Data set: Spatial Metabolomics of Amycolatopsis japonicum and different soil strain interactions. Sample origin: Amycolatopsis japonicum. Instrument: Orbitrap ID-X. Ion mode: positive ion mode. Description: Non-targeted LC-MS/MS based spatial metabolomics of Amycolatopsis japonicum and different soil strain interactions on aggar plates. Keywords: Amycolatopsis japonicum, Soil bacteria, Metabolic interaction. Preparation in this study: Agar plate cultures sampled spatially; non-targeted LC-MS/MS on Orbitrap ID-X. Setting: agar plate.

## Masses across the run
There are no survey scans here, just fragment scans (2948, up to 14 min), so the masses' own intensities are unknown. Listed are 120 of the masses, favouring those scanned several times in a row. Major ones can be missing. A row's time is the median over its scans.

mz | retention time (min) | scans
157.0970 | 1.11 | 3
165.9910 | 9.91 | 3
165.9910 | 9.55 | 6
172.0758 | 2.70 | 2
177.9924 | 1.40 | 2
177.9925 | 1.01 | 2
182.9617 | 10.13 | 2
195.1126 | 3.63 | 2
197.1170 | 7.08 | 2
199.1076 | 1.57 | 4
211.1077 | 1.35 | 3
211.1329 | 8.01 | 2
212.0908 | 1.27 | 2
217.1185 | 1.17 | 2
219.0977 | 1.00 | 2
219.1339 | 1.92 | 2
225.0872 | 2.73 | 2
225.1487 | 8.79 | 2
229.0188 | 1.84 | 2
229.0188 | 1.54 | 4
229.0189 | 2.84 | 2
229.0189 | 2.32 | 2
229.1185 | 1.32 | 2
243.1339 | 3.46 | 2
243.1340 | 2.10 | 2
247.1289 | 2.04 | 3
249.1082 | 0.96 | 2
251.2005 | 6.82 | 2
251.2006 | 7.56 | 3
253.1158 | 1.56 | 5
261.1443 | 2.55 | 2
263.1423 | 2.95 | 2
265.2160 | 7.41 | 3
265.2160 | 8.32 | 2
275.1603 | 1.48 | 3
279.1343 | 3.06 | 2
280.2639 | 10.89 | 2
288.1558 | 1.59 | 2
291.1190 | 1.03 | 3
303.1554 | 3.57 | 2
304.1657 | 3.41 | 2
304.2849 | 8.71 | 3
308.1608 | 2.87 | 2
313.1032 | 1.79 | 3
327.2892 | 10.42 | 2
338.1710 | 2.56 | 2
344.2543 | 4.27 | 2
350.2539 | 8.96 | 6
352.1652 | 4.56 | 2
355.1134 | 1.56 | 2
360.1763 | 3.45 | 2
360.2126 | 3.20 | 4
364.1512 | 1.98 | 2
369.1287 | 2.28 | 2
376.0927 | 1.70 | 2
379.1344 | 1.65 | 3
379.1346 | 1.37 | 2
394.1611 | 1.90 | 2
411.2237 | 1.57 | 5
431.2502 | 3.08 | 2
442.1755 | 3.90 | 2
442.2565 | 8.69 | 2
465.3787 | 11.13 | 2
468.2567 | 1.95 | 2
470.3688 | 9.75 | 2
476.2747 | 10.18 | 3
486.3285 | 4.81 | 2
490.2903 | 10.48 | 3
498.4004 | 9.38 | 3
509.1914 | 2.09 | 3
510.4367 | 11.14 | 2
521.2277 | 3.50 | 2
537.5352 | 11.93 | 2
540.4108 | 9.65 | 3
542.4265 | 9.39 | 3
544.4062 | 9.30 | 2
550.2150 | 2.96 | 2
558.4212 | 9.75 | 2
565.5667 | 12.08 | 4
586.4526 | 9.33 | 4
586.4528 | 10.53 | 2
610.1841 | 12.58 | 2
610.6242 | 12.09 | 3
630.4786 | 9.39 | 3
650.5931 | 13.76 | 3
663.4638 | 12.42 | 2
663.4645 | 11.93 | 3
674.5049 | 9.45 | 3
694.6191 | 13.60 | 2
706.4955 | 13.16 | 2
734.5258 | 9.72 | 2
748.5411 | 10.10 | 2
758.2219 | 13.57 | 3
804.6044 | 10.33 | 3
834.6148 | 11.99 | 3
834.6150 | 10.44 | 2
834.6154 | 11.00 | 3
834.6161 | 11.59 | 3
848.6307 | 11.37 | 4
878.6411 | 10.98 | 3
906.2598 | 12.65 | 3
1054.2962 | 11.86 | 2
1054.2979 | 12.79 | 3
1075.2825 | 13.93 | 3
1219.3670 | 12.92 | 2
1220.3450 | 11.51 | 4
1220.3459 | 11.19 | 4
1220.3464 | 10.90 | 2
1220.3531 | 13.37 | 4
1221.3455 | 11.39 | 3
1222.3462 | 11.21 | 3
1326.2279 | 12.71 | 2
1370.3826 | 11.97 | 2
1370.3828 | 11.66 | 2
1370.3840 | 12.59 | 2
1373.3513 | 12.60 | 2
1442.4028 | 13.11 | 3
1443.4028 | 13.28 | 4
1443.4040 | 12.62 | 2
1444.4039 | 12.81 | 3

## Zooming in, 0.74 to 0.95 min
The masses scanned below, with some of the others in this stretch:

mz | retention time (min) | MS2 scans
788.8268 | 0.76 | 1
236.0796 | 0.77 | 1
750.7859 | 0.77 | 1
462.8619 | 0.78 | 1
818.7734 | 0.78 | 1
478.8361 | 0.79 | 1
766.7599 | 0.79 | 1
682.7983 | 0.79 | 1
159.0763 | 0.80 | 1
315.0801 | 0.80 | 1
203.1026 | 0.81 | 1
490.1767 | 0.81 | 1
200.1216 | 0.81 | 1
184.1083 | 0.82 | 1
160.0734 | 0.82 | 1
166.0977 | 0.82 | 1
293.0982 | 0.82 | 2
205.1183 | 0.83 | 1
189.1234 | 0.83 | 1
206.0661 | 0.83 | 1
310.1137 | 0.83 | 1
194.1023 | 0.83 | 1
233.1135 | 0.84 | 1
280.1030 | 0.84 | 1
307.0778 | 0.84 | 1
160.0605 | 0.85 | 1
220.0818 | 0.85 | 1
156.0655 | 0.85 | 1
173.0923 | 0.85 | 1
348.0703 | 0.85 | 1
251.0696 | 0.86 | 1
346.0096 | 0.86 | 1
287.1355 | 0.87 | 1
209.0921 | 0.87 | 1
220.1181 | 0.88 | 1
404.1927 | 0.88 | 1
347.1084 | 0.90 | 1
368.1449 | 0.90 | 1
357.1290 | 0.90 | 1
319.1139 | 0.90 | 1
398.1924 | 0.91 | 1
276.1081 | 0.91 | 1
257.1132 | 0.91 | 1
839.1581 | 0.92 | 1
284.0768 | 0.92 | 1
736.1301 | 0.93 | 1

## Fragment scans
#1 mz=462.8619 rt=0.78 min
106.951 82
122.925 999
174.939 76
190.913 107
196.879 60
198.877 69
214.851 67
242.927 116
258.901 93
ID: Reads as inorganic or metal-containing ion. Estimated probability 0.80.

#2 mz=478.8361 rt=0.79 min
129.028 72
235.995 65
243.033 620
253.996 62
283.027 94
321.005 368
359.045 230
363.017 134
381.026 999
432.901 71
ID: Reads as inorganic or metal-containing ion. This scan alone may not settle the call. Estimated probability 0.78.

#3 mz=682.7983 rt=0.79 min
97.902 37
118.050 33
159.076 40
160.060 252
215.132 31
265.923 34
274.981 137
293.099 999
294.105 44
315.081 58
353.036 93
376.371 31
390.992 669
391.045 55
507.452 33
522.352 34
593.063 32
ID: Reads as inorganic or metal-containing ion. This scan alone may not settle the call. Estimated probability 0.78.

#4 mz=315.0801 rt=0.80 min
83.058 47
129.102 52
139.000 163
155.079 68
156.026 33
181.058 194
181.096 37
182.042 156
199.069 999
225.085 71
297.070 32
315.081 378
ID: Ion formula C10H16N2NaO8+; adduct and structure open. Estimated probability 1.00. Class: Carboxylic acids and derivatives.
Peak formulas, by exact mass: 315.081: precursor; 225.085: C8H14N2NaO4+ loss of C2H2O4; 199.069: C6H12N2NaO4+ loss of C4H4O4; 182.042: C6H9NNaO4+ loss of C4H7NO4; 181.058: C6H10N2NaO3+ loss of C4H6O5; 155.079: C5H12N2NaO2+ loss of C5H4O6; 139.000: C4H4NaO4+ loss of C6H12N2O4; 129.102: C6H13N2O+ loss of C4H3NaO7; 83.058: C2H8N2Na+

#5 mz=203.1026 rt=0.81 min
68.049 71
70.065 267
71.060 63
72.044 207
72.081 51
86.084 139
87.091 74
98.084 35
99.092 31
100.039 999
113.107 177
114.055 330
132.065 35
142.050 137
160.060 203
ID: Ion formula C8H15N2O4+; adduct and structure open. Estimated probability 0.98. Class: Carboxylic acids and derivatives.
Peak formulas, by exact mass: 160.060: C6H10NO4+ loss of C2H5N; 142.050: C6H8NO3+ loss of C2H7NO; 114.055: C5H8NO2+ loss of C3H7NO2; 113.107: C6H13N2+ loss of C2H2O4; 100.039: C4H6NO2+ loss of C4H9NO2; 87.091: C4H11N2+ loss of C4H4O4; 72.081: C4H10N+ loss of C4H5NO4; 72.044: C3H6NO+ loss of C5H9NO3; 71.060: C3H7N2+ loss of C5H8O4; 70.065: C4H8N+ loss of C4H7NO4; 68.049: C4H6N+ loss of C4H9NO4

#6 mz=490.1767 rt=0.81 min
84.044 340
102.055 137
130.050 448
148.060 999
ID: Likely magnesium adduct ion: MgC17H30N4O11+. Estimated probability 0.56.

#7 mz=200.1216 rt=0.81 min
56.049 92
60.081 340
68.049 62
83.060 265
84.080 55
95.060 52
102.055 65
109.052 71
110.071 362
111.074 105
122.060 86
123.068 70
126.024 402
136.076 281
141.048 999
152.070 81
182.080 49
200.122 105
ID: Tentative composition C9H18N3S+. Estimated probability 0.78.
Peak formulas, by exact mass: 200.122: precursor; 141.048: C6H9N2S+ loss of C3H9N; 126.024: C5H6N2S+•; 110.071: C5H8N3+ loss of C4H10S; 95.060: C5H7N2+ loss of C4H11NS; 84.080: C5H10N+ loss of C4H8N2S; 83.060: C4H7N2+ loss of C5H11NS; 68.049: C4H6N+ loss of C5H12N2S; 60.081: C3H10N+ loss of C6H8N2S; 56.049: C3H6N+ loss of C6H12N2S

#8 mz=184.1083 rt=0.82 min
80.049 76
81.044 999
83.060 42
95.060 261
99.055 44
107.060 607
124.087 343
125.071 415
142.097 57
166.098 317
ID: Ion C8H14N3O2+, likely [M+H]+ of C8H13N3O2; structure open. Estimated probability 0.99.
Peak formulas, by exact mass: 166.098: C8H12N3O+ loss of H2O; 142.097: C6H12N3O+ loss of C2H2O; 125.071: C6H9N2O+ loss of C2H5NO; 124.087: C6H10N3+ loss of C2H4O2; 107.060: C6H7N2+ loss of C2H7NO2; 99.055: C4H7N2O+ loss of C4H7NO; 95.060: C5H7N2+ loss of C3H7NO2; 83.060: C4H7N2+ loss of C4H7NO2; 81.044: C4H5N2+ loss of C4H9NO2; 80.049: C5H6N+ loss of C3H8N2O2
Candidates for C8H13N3O2 [M+H]+, with the chance of each: 0.21 N-[(2S)-1-hydroxy-3-(1H-imidazol-5-yl)propan-2-yl]acetamide, CC(=O)NC(CO)Cc1c[nH]cn1 (in silico); 0.79 none of these

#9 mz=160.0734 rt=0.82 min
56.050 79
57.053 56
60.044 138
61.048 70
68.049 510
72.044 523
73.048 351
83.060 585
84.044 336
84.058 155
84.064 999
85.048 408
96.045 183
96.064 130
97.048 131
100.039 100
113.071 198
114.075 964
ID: Small ions: 113.071 C5H9N2O+, 100.039 C4H6NO2+, 96.045 C5H6NO+, 84.044 C4H6NO+, 83.060 C4H7N2+, 72.044 C3H6NO+, 68.049 C4H6N+, 60.044 C2H6NO+, 56.050 C3H6N+. Formula: undetermined. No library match.

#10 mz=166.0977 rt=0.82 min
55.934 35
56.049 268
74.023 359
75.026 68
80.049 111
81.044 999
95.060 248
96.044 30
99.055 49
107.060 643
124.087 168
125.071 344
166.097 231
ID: Comes out with scan 8, and together they fit one molecule, C8H13N3O2, as [M+H]+ there and [M+H-H2O]+ here. So this ion is probably C8H12N3O+.
Peak formulas, by exact mass: 166.097: precursor; 125.071: C6H9N2O+ loss of C2H3N; 124.087: C6H10N3+ loss of C2H2O; 107.060: C6H7N2+ loss of C2H5NO; 99.055: C4H7N2O+ loss of C4H5N; 95.060: C5H7N2+ loss of C3H5NO; 81.044: C4H5N2+ loss of C4H7NO; 80.049: C5H6N+ loss of C3H6N2O; 56.049: C3H6N+ loss of C5H6N2O

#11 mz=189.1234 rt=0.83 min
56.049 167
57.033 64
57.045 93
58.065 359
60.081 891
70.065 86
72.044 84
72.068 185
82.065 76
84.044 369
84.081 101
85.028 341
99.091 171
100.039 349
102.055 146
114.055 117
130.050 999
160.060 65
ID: Ion formula C8H17N2O3+; adduct and structure open. Estimated probability 1.00.
Peak formulas, by exact mass: 130.050: C5H8NO3+ loss of C3H9N; 114.055: C5H8NO2+ loss of C3H9NO; 102.055: C4H8NO2+ loss of C4H9NO; 100.039: C4H6NO2+ loss of C4H11NO; 99.091: C5H11N2+ loss of C3H6O3; 85.028: C4H5O2+ loss of C4H12N2O; 84.081: C5H10N+ loss of C3H7NO3; 84.044: C4H6NO+ loss of C4H11NO2; 82.065: C5H8N+ loss of C3H9NO3; 72.044: C3H6NO+ loss of C5H11NO2; 70.065: C4H8N+ loss of C4H9NO3; 60.081: C3H10N+ loss of C5H7NO3; 58.065: C3H8N+ loss of C5H9NO3; 57.045: C2H5N2+ loss of C6H12O3; 57.033: C3H5O+ loss of C5H12N2O2; 56.049: C3H6N+ loss of C5H11NO3

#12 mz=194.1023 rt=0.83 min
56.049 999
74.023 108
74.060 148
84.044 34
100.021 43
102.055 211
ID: Ion C7H16NO5+, likely [M+H]+ of C7H15NO5; structure open. Estimated probability 0.99. Class: Carboxylic acids and derivatives.
Peak formulas, by exact mass: 102.055: C4H8NO2+ loss of C3H8O3; 74.060: C3H8NO+ loss of C4H8O4; 74.023: C2H4NO2+ loss of C5H12O3; 56.049: C3H6N+ loss of C4H10O5
Candidates for C7H15NO5 [M+H]+, with the chance of each: 0.15 NC(CCOCC(O)CO)C(=O)O (in silico); 0.85 none of these

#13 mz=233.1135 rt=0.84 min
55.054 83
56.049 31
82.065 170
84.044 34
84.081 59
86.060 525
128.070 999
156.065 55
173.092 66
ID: Ion C9H17N2O5+, likely [M+H]+ of C9H16N2O5; structure open. Estimated probability 0.95.
Peak formulas, by exact mass: 173.092: C7H13N2O3+ loss of C2H4O2; 156.065: C7H10NO3+ loss of C2H7NO2; 128.070: C6H10NO2+ loss of C3H7NO3; 86.060: C4H8NO+ loss of C5H9NO4; 84.081: C5H10N+ loss of C4H7NO5; 82.065: C5H8N+ loss of C4H9NO5; 55.054: C4H7+ loss of C5H10N2O5

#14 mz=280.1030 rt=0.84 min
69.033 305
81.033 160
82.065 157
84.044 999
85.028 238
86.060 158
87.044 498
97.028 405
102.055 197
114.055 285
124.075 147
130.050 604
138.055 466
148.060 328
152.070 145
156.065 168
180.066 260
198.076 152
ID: Ion C10H18NO8+, likely [M+H]+ of C10H17NO8; structure open. Estimated probability 0.97. Class: Carboxylic acids and derivatives.
Peak formulas, by exact mass: 198.076: C9H12NO4+; 180.066: C9H10NO3+; 156.065: C7H10NO3+ loss of C3H8O5; 152.070: C8H10NO2+; 148.060: C5H10NO4+ loss of C5H8O4; 138.055: C7H8NO2+; 130.050: C5H8NO3+ loss of C5H10O5; 124.075: C7H10NO+ loss of C3H8O7; 114.055: C5H8NO2+ loss of C5H10O6; 102.055: C4H8NO2+ loss of C6H10O6; 97.028: C5H5O2+ loss of C5H13NO6; 87.044: C4H7O2+ loss of C6H11NO6; 86.060: C4H8NO+ loss of C6H10O7; 85.028: C4H5O2+ loss of C6H13NO6; 84.044: C4H6NO+ loss of C6H12O7; 82.065: C5H8N+ loss of C5H10O8; 81.033: C5H5O+ loss of C5H13NO7; 69.033: C4H5O+

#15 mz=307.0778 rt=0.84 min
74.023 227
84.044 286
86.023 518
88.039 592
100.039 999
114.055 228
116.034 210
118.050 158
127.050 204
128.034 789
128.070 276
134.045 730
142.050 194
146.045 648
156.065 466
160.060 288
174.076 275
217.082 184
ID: Ion C10H15N2O9+, likely [M+H]+ of C10H14N2O9; structure open. Estimated probability 0.95. Class: Carboxylic acids and derivatives.
Peak formulas, by exact mass: 217.082: C8H13N2O5+ loss of C2H2O4; 174.076: C7H12NO4+ loss of C3H3NO5; 160.060: C6H10NO4+ loss of C4H5NO5; 156.065: C7H10NO3+ loss of C3H5NO6; 146.045: C5H8NO4+ loss of C5H7NO5; 142.050: C6H8NO3+ loss of C4H7NO6; 134.045: C4H8NO4+ loss of C6H7NO5; 128.070: C6H10NO2+ loss of C4H5NO7; 128.034: C5H6NO3+ loss of C5H9NO6; 127.050: C5H7N2O2+ loss of C5H8O7; 118.050: C4H8NO3+ loss of C6H7NO6; 116.034: C4H6NO3+ loss of C6H9NO6; 114.055: C5H8NO2+ loss of C5H7NO7; 100.039: C4H6NO2+; 88.039: C3H6NO2+; 86.023: C3H4NO2+; 84.044: C4H6NO+; 74.023: C2H4NO2+
Candidates for C10H14N2O9 [M+H]+, with the chance of each: 0.13 O=C(O)CC(NCC(=O)NC(CC(=O)O)C(=O)O)C(=O)O; 0.04 O=C(O)CC(NC1OC1NC(CC(=O)O)C(=O)O)C(=O)O; 0.83 none of these

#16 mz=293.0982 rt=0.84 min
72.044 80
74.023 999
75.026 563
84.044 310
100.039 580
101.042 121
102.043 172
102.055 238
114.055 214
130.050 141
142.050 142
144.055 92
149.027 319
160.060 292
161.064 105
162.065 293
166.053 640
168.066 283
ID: Ion C10H17N2O8+, likely [M+H]+ of C10H16N2O8; structure open. Estimated probability 0.86. Class: Carboxylic acids and derivatives.
Peak formulas, by exact mass: 168.066: C8H10NO3+ loss of C2H7NO5; 160.060: C6H10NO4+ loss of C4H7NO4; 142.050: C6H8NO3+ loss of C4H9NO5; 130.050: C5H8NO3+ loss of C5H9NO5; 114.055: C5H8NO2+ loss of C5H9NO6; 102.055: C4H8NO2+ loss of C6H9NO6; 100.039: C4H6NO2+ loss of C6H11NO6; 84.044: C4H6NO+; 74.023: C2H4NO2+; 72.044: C3H6NO+
Candidates for C10H16N2O8 [M+H]+, with the chance of each: 0.18 EDDS, O=C(O)CC(NCCNC(CC(=O)O)C(=O)O)C(=O)O; 0.04 EDTA, O=C(O)CN(CCN(CC(=O)O)CC(=O)O)CC(=O)O; 0.78 none of these

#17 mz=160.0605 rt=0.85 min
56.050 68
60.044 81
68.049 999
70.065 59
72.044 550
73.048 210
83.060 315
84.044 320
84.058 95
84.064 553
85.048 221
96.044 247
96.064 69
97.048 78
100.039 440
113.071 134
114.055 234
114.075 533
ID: Ion formula C6H10NO4+; adduct and structure open. Estimated probability 0.99.
Peak formulas, by exact mass: 114.055: C5H8NO2+ loss of CH2O2; 100.039: C4H6NO2+ loss of C2H4O2; 96.044: C5H6NO+ loss of CH2O2 + H2O; 84.044: C4H6NO+ loss of C2H4O3; 72.044: C3H6NO+ loss of C3H4O3; 70.065: C4H8N+ loss of C2H2O4; 68.049: C4H6N+ loss of C2H4O4; 60.044: C2H6NO+ loss of C4H4O3; 56.050: C3H6N+ loss of C3H4O4

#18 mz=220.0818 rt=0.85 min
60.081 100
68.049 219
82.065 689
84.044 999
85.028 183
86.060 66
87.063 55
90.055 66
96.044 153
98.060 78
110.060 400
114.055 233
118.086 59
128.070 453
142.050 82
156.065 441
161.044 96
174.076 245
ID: [M+H]+ of C8H13NO6; best candidate, uncertain: 2-(1-carboxyethylamino)pentanedioic acid, CC(NC(CCC(=O)O)C(=O)O)C(=O)O. Estimated probability 0.55. Class: Carboxylic acids and derivatives.
Peak formulas, by exact mass: 174.076: C7H12NO4+ loss of CH2O2; 161.044: C6H9O5+ loss of C2H5NO; 156.065: C7H10NO3+ loss of CH2O2 + H2O; 142.050: C6H8NO3+ loss of C2H6O3; 128.070: C6H10NO2+ loss of C2H4O4; 118.086: C5H12NO2+ loss of C3H2O4; 114.055: C5H8NO2+ loss of C3H6O4; 110.060: C6H8NO+ loss of C2H6O5; 98.060: C5H8NO+ loss of C3H6O5; 96.044: C5H6NO+ loss of C3H8O5; 90.055: C3H8NO2+ loss of C5H6O4; 86.060: C4H8NO+ loss of C4H6O5; 85.028: C4H5O2+ loss of C4H9NO4; 84.044: C4H6NO+ loss of C4H8O5; 82.065: C5H8N+ loss of C3H6O6; 68.049: C4H6N+ loss of C4H8O6; 60.081: C3H10N+ loss of C5H4O6
Candidates for C8H13NO6 [M+H]+, with the chance of each: 0.55 2-(1-carboxyethylamino)pentanedioic acid, CC(NC(CCC(=O)O)C(=O)O)C(=O)O; 0.45 none of these

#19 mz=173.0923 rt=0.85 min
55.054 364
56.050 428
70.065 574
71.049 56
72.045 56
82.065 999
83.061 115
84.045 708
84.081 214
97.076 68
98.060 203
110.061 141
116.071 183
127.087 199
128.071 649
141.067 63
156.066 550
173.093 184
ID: Ion C7H13N2O3+, likely [M+H]+ of C7H12N2O3; structure open. Estimated probability 0.77.
Peak formulas, by exact mass: 173.093: precursor; 128.071: C6H10NO2+ loss of CH3NO; 127.087: C6H11N2O+ loss of CH2O2; 116.071: C5H10NO2+ loss of C2H3NO; 110.061: C6H8NO+ loss of CH5NO2; 98.060: C5H8NO+ loss of C2H5NO2; 97.076: C5H9N2+ loss of C2H4O3; 84.081: C5H10N+ loss of C2H3NO3; 84.045: C4H6NO+ loss of C3H7NO2; 83.061: C4H7N2+ loss of C3H6O3; 82.065: C5H8N+ loss of C2H5NO3; 72.045: C3H6NO+ loss of C4H7NO2; 71.049: C4H7O+ loss of C3H6N2O2; 70.065: C4H8N+ loss of C3H5NO3; 56.050: C3H6N+ loss of C4H7NO3; 55.054: C4H7+ loss of C3H6N2O3

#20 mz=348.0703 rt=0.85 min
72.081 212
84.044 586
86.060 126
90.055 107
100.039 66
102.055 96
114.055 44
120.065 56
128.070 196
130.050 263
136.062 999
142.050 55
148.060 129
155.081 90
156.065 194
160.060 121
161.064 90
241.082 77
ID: [M+H]+ of C10H14N5O7P; probably adenosine 5'-monophosphate, Nc1ncnc2c1ncn2C1OC(COP(=O)(O)O)C(O)C1O or a near isomer. Estimated probability 0.78.
Peak formulas, by exact mass: 160.060: C6H10NO4+ loss of C4H5N4O3P; 156.065: C7H10NO3+ loss of C3H5N4O4P; 155.081: C7H11N2O2+ loss of C3H4N3O5P; 148.060: C5H10NO4+; 142.050: C6H8NO3+; 136.062: C5H6N5+; 130.050: C5H8NO3+; 128.070: C6H10NO2+; 120.065: C4H10NO3+; 114.055: C5H8NO2+; 102.055: C4H8NO2+; 100.039: C4H6NO2+; 90.055: C3H8NO2+; 86.060: C4H8NO+; 84.044: C4H6NO+; 72.081: C4H10N+
Candidates for C10H14N5O7P [M+H]+, with the chance of each: 0.26 adenosine 5'-monophosphate, Nc1ncnc2c1ncn2C1OC(COP(=O)(O)O)C(O)C1O; 0.04 2'-Adenylic acid, Nc1ncnc2c1ncn2C1OC(CO)C(O)C1OP(=O)(O)O; 0.70 none of these

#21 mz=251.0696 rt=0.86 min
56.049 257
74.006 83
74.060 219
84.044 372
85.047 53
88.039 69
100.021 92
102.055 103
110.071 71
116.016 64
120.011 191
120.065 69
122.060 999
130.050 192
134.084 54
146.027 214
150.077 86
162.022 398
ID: Ion C8H15N2O5S+, likely [M+H]+ of C8H14N2O5S; structure open. Estimated probability 0.95. Class: Carboxylic acids and derivatives.
Peak formulas, by exact mass: 162.022: C5H8NO3S+ loss of C3H7NO2; 146.027: C5H8NO2S+ loss of C3H7NO3; 130.050: C5H8NO3+ loss of C3H7NO2S; 122.060: C7H8NO+; 120.065: C4H10NO3+ loss of C4H5NO2S; 120.011: C3H6NO2S+ loss of C5H9NO3; 116.016: C4H6NOS+ loss of C4H9NO4; 102.055: C4H8NO2+ loss of C4H7NO3S; 100.021: C4H6NS+ loss of C4H9NO5; 88.039: C3H6NO2+ loss of C5H9NO3S; 84.044: C4H6NO+ loss of C4H9NO4S; 74.060: C3H8NO+ loss of C5H7NO4S; 74.006: C2H4NS+ loss of C6H11NO5; 56.049: C3H6N+ loss of C5H9NO5S
Candidates for C8H14N2O5S [M+H]+, with the chance of each: 0.12 CC(=O)NC(CSCC(N)C(=O)O)C(=O)O (in silico); 0.88 none of these

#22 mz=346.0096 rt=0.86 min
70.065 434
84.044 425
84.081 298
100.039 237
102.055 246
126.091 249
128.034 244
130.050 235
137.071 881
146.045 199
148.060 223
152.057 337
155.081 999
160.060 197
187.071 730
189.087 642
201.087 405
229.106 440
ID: Likely iron adduct ion: FeC10H14N2O8+. This scan alone may not settle the call. Estimated probability 0.84.

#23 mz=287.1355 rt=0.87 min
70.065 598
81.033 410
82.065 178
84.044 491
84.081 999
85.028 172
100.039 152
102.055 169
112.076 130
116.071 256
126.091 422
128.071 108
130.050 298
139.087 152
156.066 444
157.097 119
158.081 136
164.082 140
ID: Ion C11H19N4O5+, likely [M+H]+ of C11H18N4O5; structure open. Estimated probability 0.81. Class: Carboxylic acids and derivatives. This scan alone may not settle the call.
Peak formulas, by exact mass: 164.082: C8H10N3O+ loss of C3H9NO4; 158.081: C7H12NO3+ loss of C4H7N3O2; 157.097: C7H13N2O2+ loss of C4H6N2O3; 156.066: C7H10NO3+ loss of C4H9N3O2; 139.087: C7H11N2O+ loss of C4H8N2O4; 130.050: C5H8NO3+ loss of C6H11N3O2; 128.071: C6H10NO2+ loss of C5H9N3O3; 126.091: C7H12NO+ loss of C4H7N3O4; 116.071: C5H10NO2+ loss of C6H9N3O3; 112.076: C6H10NO+ loss of C5H9N3O4; 102.055: C4H8NO2+ loss of C7H11N3O3; 100.039: C4H6NO2+ loss of C7H13N3O3; 85.028: C4H5O2+; 84.081: C5H10N+; 84.044: C4H6NO+; 82.065: C5H8N+; 81.033: C5H5O+; 70.065: C4H8N+

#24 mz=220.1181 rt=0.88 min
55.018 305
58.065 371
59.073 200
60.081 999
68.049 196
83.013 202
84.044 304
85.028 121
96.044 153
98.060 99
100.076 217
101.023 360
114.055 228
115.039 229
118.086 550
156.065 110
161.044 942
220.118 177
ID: Ion C9H18NO5+, likely [M+H]+ of C9H17NO5; structure open. Estimated probability 0.84.
Peak formulas, by exact mass: 220.118: precursor; 161.044: C6H9O5+ loss of C3H9N; 156.065: C7H10NO3+; 118.086: C5H12NO2+ loss of C4H6O3; 115.039: C5H7O3+ loss of C4H11NO2; 114.055: C5H8NO2+ loss of C4H10O3; 101.023: C4H5O3+ loss of C5H13NO2; 100.076: C5H10NO+ loss of C4H8O4; 98.060: C5H8NO+ loss of C4H10O4; 96.044: C5H6NO+; 85.028: C4H5O2+ loss of C5H13NO3; 84.044: C4H6NO+ loss of C5H12O4; 83.013: C4H3O2+; 68.049: C4H6N+ loss of C5H12O5; 60.081: C3H10N+ loss of C6H8O5; 58.065: C3H8N+ loss of C6H10O5; 55.018: C3H3O+ loss of C6H15NO4

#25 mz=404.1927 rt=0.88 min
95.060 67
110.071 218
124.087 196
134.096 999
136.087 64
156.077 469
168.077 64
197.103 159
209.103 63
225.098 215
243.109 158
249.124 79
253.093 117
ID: Tentatively CNC(Cc1ccccc1)C(=O)NC(CNC(Cc1c[nH]cn1)C(=O)O)C(=O)O or a related isomer (C19H25N5O5, [M+H]+). Estimated probability 0.68. Class: Carboxylic acids and derivatives.
Peak formulas, by exact mass: 253.093: C10H13N4O4+ loss of C9H13NO; 249.124: C13H17N2O3+ loss of C6H9N3O2; 243.109: C9H15N4O4+ loss of C10H11NO; 225.098: C9H13N4O3+ loss of C10H13NO2; 209.103: C9H13N4O2+ loss of C10H13NO3; 197.103: C8H13N4O2+; 168.077: C7H10N3O2+; 156.077: C6H10N3O2+; 136.087: C7H10N3+; 134.096: C9H12N+; 124.087: C6H10N3+; 110.071: C5H8N3+; 95.060: C5H7N2+

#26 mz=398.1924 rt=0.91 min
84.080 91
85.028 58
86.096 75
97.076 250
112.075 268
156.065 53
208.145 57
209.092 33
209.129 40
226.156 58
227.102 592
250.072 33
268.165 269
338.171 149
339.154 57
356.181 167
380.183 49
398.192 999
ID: Tentative composition C18H28N3O7+. Estimated probability 0.89.
Peak formulas, by exact mass: 398.192: precursor; 356.181: C16H26N3O6+ loss of C2H2O; 339.154: C16H23N2O6+ loss of C2H5NO; 268.165: C13H22N3O3+ loss of C5H6O4; 227.102: C10H15N2O4+ loss of C8H13NO3; 209.092: C10H13N2O3+ loss of C8H15NO4; 208.145: C11H18N3O+ loss of C7H10O6; 156.065: C7H10NO3+; 112.075: C6H10NO+; 97.076: C5H9N2+; 86.096: C5H12N+; 85.028: C4H5O2+; 84.080: C5H10N+

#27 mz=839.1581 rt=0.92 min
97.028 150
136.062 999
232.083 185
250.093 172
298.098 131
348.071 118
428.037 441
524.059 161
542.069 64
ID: Small ions: 136.062 C5H6N5+, 97.028 C5H5O2+. Formula: undetermined. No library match.

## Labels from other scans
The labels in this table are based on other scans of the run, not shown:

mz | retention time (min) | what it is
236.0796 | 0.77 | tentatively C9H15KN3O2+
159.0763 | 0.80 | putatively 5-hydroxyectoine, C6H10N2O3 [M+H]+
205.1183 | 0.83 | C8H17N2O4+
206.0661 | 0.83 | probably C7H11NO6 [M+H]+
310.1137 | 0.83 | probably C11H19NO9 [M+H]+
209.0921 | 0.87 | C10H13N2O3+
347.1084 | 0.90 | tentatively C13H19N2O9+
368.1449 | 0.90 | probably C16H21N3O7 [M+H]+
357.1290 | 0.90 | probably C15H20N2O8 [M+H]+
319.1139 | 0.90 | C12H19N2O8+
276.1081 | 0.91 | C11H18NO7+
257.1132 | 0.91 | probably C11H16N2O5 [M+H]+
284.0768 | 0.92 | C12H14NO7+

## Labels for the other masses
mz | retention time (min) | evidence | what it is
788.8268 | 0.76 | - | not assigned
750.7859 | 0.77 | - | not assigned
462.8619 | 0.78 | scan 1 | probably an inorganic or metal-containing ion
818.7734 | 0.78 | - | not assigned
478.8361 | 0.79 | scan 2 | probably an inorganic or metal-containing ion
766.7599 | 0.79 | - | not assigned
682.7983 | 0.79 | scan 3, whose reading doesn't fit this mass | not assigned
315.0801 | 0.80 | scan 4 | C10H16N2NaO8+
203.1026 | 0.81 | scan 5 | C8H15N2O4+
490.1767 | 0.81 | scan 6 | probably a magnesium adduct ion
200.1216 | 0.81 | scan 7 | tentatively C9H18N3S+
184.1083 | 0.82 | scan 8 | probably C8H13N3O2 [M+H]+
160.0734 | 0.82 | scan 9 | not assigned
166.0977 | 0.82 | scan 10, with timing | probably [M+H-H2O]+ of the molecule that gives 184.1083 (C8H13N3O2)
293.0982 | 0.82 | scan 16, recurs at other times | probably C10H16N2O8 [M+H]+ (perhaps background, or a peak's tail)
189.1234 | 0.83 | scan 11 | C8H17N2O3+
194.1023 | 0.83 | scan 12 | probably C7H15NO5 [M+H]+
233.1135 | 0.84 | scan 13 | probably C9H16N2O5 [M+H]+
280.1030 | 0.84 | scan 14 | probably C10H17NO8 [M+H]+
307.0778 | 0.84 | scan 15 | probably C10H14N2O9 [M+H]+
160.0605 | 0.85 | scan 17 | C6H10NO4+
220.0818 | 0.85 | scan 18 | tentatively 2-(1-carboxyethylamino)pentanedioic acid, C8H13NO6 [M+H]+
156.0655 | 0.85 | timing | probably [M+H-NH3]+ of the molecule that gives 173.0923 (C7H12N2O3)
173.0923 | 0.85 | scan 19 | probably C7H12N2O3 [M+H]+
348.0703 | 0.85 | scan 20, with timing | likely adenosine 5'-monophosphate or an isomer, C10H14N5O7P [M+H]+, though it may just be [M+K]+ of the molecule that gives 310.1137 (C11H19NO9)
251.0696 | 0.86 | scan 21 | probably C8H14N2O5S [M+H]+
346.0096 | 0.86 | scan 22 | probably an iron adduct ion
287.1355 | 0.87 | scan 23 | probably C11H18N4O5 [M+H]+
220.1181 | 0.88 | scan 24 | probably C9H17NO5 [M+H]+
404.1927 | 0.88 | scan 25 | tentatively CNC(Cc1ccccc1)C(=O)NC(CNC(Cc1c[nH]cn1)C(=O)O)C(=O)O or an isomer, C19H25N5O5 [M+H]+
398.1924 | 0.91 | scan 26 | tentatively C18H28N3O7+
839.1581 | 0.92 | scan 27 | not assigned
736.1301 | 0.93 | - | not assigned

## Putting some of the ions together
- At 0.82 min, 2 masses probably come from one molecule, C8H13N3O2: 184.1083 [M+H]+ and 166.0977 [M+H-H2O]+.
- At 0.85 min, 2 masses probably come from one molecule, C7H12N2O3: 173.0923 [M+H]+ and 156.0655 [M+H-NH3]+.